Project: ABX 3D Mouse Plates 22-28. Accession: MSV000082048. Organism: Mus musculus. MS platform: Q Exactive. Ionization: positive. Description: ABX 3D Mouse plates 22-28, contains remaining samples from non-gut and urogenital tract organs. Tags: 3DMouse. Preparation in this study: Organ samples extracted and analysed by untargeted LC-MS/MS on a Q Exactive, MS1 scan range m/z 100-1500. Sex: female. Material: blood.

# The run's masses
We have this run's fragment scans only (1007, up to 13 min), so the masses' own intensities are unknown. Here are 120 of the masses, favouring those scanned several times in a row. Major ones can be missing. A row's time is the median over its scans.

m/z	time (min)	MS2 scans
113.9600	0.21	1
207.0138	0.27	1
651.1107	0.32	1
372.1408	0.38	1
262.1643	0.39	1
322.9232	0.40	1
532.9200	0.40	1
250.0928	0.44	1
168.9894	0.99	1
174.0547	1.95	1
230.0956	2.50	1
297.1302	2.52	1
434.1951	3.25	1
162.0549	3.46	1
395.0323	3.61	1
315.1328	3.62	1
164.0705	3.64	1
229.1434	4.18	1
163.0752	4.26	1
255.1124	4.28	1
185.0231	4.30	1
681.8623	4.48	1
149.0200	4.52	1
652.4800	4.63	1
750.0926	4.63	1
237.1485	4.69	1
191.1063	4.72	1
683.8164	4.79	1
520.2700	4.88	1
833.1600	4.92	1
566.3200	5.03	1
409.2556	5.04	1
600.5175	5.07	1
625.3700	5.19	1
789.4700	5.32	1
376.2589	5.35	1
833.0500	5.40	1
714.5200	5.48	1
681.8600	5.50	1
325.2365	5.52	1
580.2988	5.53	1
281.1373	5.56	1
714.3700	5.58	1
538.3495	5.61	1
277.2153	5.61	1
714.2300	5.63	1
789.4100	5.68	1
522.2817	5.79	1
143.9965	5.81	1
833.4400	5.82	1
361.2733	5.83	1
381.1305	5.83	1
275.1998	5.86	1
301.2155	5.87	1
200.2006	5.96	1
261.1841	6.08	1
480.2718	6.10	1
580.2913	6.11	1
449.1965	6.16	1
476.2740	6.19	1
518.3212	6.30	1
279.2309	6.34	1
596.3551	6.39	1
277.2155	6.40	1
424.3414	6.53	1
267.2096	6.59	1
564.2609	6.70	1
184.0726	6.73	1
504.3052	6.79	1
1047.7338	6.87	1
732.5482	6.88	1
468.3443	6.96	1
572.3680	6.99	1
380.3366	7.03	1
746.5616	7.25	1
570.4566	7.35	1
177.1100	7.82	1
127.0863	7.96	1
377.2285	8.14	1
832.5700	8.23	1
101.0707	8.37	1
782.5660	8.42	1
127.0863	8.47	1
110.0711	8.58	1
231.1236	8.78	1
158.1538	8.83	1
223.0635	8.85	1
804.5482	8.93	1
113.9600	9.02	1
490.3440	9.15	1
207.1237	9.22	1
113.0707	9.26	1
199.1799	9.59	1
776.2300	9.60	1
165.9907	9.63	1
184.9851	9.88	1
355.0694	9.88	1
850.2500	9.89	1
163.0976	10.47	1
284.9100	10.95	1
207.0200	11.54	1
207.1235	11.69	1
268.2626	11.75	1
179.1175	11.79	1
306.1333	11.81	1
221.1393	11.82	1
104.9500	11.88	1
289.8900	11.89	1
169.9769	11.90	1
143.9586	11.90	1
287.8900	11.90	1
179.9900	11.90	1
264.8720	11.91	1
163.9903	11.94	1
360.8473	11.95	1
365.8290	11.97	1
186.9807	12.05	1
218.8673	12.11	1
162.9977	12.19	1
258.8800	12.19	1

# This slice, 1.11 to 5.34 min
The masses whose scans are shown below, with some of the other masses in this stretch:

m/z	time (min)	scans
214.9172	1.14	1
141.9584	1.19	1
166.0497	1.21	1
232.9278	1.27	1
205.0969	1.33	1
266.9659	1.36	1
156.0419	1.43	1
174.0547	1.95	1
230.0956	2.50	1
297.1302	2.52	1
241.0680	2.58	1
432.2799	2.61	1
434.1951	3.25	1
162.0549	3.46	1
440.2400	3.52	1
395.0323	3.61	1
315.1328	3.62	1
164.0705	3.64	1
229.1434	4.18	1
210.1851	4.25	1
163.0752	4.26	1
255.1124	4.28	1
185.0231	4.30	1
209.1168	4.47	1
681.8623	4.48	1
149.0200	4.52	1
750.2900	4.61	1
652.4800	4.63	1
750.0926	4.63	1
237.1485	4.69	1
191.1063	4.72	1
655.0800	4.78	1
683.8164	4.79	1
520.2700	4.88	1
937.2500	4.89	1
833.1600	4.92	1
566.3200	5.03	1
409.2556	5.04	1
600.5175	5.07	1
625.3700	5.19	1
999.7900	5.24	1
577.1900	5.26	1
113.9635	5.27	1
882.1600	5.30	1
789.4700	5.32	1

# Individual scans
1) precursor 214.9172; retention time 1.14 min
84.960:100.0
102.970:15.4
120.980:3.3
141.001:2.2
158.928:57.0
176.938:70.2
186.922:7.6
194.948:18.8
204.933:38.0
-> Likely inorganic or metal-containing ion.

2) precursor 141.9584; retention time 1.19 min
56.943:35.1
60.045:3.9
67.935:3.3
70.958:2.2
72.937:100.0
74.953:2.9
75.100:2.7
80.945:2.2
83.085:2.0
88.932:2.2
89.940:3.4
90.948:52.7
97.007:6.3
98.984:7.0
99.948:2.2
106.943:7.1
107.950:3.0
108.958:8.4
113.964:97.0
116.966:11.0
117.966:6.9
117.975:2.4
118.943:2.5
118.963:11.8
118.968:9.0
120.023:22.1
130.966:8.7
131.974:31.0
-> Likely inorganic or metal-containing ion.

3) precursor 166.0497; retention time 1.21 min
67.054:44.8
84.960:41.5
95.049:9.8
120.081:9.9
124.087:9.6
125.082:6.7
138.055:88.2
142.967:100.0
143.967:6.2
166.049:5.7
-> The ion is C8H8NO3+. A better scan would help confirm this.

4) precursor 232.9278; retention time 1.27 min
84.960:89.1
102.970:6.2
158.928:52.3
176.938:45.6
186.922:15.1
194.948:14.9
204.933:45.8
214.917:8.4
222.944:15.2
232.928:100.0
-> Likely inorganic or metal-containing ion.

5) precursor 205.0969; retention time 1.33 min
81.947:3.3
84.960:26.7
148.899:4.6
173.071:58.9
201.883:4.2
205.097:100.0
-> C11H13N2O2+; most likely C11H12N2O2 as [M+H]+. No structure assigned.
Assigned peaks:
- 205.097: C11H13N2O2+ precursor
- 173.071: C10H9N2O+ (loss of CH4O)

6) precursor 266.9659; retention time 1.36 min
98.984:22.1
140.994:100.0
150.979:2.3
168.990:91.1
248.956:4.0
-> Likely 2,3-Bisphosphoglyceric acid, O=C(O)C(COP(=O)(O)O)OP(=O)(O)O (C3H8O10P2, [M+H]+). Class: Organic phosphonic acids and derivatives.
Assigned peaks:
- 248.956: C3H7O9P2+ (loss of H2O)
- 168.990: C3H6O6P+ (loss of H3PO4)
- 140.994: C2H6O5P+ (loss of CH3O5P)
- 98.984: H4O4P+ (loss of C3H5O6P)
Candidates for C3H8O10P2 [M+H]+, with the chance of each:
- 0.77 2,3-Bisphosphoglyceric acid, O=C(O)C(COP(=O)(O)O)OP(=O)(O)O
- 0.09 1,3-Bisphosphoglyceric acid, O=C(OP(=O)(O)O)C(O)COP(=O)(O)O
- 0.03 (1,2-dihydroxy-3-oxo-3-phosphonooxypropyl)phosphonic acid, O=C(OP(=O)(O)O)C(O)C(O)P(=O)(O)O
- 0.11 none of these

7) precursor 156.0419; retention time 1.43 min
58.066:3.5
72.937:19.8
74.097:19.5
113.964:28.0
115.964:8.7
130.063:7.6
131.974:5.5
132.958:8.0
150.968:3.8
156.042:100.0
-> Likely inorganic or metal-containing ion. A better scan would help confirm this.

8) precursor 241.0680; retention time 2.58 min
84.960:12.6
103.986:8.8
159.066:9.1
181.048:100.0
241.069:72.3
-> triacetin, CC(=O)OCC(COC(C)=O)OC(C)=O or a close isomer (C9H14O6, [M+Na]+).
Assigned peaks:
- 241.069: C9H14NaO6+ precursor
- 181.048: C7H10NaO4+ (loss of C2H4O2)
- 159.066: C7H11O4+ (loss of C2H3NaO2)
Candidates for C9H14O6 [M+Na]+, with the chance of each:
- 0.45 triacetin, CC(=O)OCC(COC(C)=O)OC(C)=O
- 0.55 none of these

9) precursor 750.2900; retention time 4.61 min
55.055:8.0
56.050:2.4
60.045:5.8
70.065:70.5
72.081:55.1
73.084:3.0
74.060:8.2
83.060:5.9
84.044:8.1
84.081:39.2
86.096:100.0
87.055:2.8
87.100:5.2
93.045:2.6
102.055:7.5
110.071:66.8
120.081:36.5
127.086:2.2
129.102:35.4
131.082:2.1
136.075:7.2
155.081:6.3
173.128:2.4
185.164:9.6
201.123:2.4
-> By mass alone: 155.081 C7H11N2O2+, 136.075 C8H10NO+, 129.102 C6H13N2O+, 120.081 C8H10N+, 110.071 C5H8N3+, 102.055 C4H8NO2+, 86.096 C5H12N+, 84.081 C5H10N+, 84.044 C4H6NO+, 83.060 C4H7N2+, 74.060 C3H8NO+, 72.081 C4H10N+, 70.065 C4H8N+, 60.045 C2H6NO+, 55.055 C4H7+. Commonly read as 120.081 (phenylalanine immonium), 110.071 (histidine immonium), 86.096 (leucine or isoleucine immonium), though other structures fit.

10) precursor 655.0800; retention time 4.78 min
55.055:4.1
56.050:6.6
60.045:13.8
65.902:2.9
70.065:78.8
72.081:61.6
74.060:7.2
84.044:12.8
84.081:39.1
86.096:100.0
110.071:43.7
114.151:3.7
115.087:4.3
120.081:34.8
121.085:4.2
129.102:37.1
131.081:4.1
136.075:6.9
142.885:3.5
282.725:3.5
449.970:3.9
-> By mass alone: 136.075 C8H10NO+, 129.102 C6H13N2O+, 120.081 C8H10N+, 110.071 C5H8N3+, 86.096 C5H12N+, 84.081 C5H10N+, 84.044 C4H6NO+, 74.060 C3H8NO+, 72.081 C4H10N+, 70.065 C4H8N+, 60.045 C2H6NO+, 56.050 C3H6N+. Commonly read as 120.081 (phenylalanine immonium), 110.071 (histidine immonium), 86.096 (leucine or isoleucine immonium), though other structures fit.

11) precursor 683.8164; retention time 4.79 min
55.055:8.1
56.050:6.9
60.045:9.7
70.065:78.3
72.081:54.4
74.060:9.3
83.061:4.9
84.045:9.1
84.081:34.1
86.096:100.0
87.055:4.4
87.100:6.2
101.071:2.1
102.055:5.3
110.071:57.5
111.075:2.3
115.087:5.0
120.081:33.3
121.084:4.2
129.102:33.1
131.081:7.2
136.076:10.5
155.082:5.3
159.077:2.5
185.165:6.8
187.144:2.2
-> By mass alone: 155.082 C7H11N2O2+, 136.076 C8H10NO+, 131.081 C5H11N2O2+, 129.102 C6H13N2O+, 120.081 C8H10N+, 110.071 C5H8N3+, 102.055 C4H8NO2+, 86.096 C5H12N+, 84.081 C5H10N+, 84.045 C4H6NO+, 74.060 C3H8NO+, 72.081 C4H10N+, 70.065 C4H8N+, 60.045 C2H6NO+, 56.050 C3H6N+. Commonly read as 120.081 (phenylalanine immonium), 110.071 (histidine immonium), 86.096 (leucine or isoleucine immonium), though other structures fit.

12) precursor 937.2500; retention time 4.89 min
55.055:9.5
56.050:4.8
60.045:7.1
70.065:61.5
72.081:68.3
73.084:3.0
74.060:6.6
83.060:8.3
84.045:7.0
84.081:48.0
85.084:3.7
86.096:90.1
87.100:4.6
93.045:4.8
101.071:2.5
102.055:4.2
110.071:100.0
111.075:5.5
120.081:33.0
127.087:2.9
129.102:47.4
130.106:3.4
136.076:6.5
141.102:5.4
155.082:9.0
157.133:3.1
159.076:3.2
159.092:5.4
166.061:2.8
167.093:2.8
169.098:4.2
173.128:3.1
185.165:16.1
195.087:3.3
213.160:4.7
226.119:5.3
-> By mass alone: 159.092 C10H11N2+, 155.082 C7H11N2O2+, 141.102 C7H13N2O+, 136.076 C8H10NO+, 129.102 C6H13N2O+, 120.081 C8H10N+, 110.071 C5H8N3+, 86.096 C5H12N+, 84.081 C5H10N+, 84.045 C4H6NO+, 83.060 C4H7N2+, 74.060 C3H8NO+, 72.081 C4H10N+, 70.065 C4H8N+, 60.045 C2H6NO+, 55.055 C4H7+. Commonly read as 120.081 (phenylalanine immonium), 110.071 (histidine immonium), 86.096 (leucine or isoleucine immonium), though other structures fit.

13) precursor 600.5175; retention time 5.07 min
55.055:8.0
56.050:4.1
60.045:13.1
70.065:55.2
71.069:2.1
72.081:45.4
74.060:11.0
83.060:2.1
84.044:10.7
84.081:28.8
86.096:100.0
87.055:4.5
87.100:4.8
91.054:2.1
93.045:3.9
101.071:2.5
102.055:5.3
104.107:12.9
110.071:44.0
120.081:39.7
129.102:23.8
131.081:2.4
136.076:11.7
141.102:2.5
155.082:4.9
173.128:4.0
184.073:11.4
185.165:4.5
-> Candidate ion formulas, none certain: C35H70NO6+, score 0.49. By mass alone: 136.076 C8H10NO+, 129.102 C6H13N2O+, 120.081 C8H10N+, 110.071 C5H8N3+, 104.107 C5H14NO+, 102.055 C4H8NO2+, 86.096 C5H12N+, 84.081 C5H10N+, 84.044 C4H6NO+, 74.060 C3H8NO+, 72.081 C4H10N+, 70.065 C4H8N+, 60.045 C2H6NO+, 55.055 C4H7+. Commonly read as 120.081 (phenylalanine immonium), 110.071 (histidine immonium), 84.081 (lysine or pipecolate immonium), though other structures fit.

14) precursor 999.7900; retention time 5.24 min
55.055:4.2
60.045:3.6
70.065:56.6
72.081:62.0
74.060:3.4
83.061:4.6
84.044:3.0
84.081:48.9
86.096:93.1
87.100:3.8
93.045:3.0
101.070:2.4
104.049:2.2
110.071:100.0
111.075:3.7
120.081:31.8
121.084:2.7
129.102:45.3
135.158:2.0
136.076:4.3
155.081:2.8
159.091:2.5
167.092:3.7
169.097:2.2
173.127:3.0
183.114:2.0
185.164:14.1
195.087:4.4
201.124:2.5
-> By mass alone: 129.102 C6H13N2O+, 120.081 C8H10N+, 110.071 C5H8N3+, 86.096 C5H12N+, 84.081 C5H10N+, 72.081 C4H10N+, 70.065 C4H8N+. Commonly read as 120.081 (phenylalanine immonium), 110.071 (histidine immonium), 86.096 (leucine or isoleucine immonium), though other structures fit.

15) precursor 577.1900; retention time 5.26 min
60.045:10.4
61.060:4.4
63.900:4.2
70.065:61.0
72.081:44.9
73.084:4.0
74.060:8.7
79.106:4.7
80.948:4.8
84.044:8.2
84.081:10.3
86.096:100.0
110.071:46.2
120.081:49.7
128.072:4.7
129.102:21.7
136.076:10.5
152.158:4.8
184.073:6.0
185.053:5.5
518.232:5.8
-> By mass alone: 136.076 C8H10NO+, 129.102 C6H13N2O+, 120.081 C8H10N+, 110.071 C5H8N3+, 86.096 C5H12N+, 84.081 C5H10N+, 84.044 C4H6NO+, 74.060 C3H8NO+, 72.081 C4H10N+, 70.065 C4H8N+, 60.045 C2H6NO+. Commonly read as 120.081 (phenylalanine immonium), 110.071 (histidine immonium), 70.065 (proline immonium), though other structures fit.

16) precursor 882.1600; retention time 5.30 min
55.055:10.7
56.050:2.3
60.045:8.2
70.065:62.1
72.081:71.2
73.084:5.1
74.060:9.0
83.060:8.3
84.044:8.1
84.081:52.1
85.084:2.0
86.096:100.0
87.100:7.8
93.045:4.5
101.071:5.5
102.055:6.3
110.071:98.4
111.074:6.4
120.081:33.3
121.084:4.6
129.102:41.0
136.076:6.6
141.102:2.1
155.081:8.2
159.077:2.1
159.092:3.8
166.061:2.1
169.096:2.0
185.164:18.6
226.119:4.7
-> By mass alone: 155.081 C7H11N2O2+, 136.076 C8H10NO+, 129.102 C6H13N2O+, 120.081 C8H10N+, 110.071 C5H8N3+, 102.055 C4H8NO2+, 101.071 C4H9N2O+, 86.096 C5H12N+, 84.081 C5H10N+, 84.044 C4H6NO+, 83.060 C4H7N2+, 74.060 C3H8NO+, 72.081 C4H10N+, 70.065 C4H8N+, 60.045 C2H6NO+, 55.055 C4H7+. Commonly read as 120.081 (phenylalanine immonium), 110.071 (histidine immonium), 86.096 (leucine or isoleucine immonium), though other structures fit.

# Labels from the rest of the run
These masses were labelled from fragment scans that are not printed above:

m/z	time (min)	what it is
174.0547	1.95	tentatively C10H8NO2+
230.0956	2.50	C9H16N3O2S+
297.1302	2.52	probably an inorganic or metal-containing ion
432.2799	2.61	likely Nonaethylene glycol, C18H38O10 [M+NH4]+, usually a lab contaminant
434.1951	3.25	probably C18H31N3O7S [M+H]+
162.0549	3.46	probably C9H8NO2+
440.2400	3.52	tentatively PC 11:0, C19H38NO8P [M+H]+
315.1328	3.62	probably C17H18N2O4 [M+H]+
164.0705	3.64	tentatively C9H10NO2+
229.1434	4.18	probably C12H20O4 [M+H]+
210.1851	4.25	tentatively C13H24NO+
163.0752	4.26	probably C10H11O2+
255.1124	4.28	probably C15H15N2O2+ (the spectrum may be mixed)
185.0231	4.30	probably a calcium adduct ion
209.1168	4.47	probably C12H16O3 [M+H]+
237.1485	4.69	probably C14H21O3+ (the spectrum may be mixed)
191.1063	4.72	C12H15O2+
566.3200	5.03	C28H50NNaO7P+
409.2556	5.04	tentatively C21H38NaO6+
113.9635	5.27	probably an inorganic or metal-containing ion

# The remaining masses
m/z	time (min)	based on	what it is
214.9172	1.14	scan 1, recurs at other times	probably an inorganic or metal-containing ion (perhaps background, or a peak's tail)
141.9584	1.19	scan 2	probably an inorganic or metal-containing ion
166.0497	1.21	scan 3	probably C8H8NO3+
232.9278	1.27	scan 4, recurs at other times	probably an inorganic or metal-containing ion (perhaps background, or a peak's tail)
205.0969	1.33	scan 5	probably C11H12N2O2 [M+H]+
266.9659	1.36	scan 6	likely 2,3-Bisphosphoglyceric acid, C3H8O10P2 [M+H]+
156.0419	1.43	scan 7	probably an inorganic or metal-containing ion
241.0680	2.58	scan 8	triacetin or an isomer, C9H14O6 [M+Na]+
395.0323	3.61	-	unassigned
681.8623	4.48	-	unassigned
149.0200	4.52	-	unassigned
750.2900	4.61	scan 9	unassigned
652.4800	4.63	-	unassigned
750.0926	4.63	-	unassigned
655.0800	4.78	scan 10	unassigned
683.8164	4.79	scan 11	unassigned
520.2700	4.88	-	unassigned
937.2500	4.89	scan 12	unassigned
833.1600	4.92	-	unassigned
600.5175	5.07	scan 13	unassigned
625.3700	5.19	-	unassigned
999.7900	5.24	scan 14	unassigned
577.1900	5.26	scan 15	unassigned
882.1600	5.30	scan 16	unassigned
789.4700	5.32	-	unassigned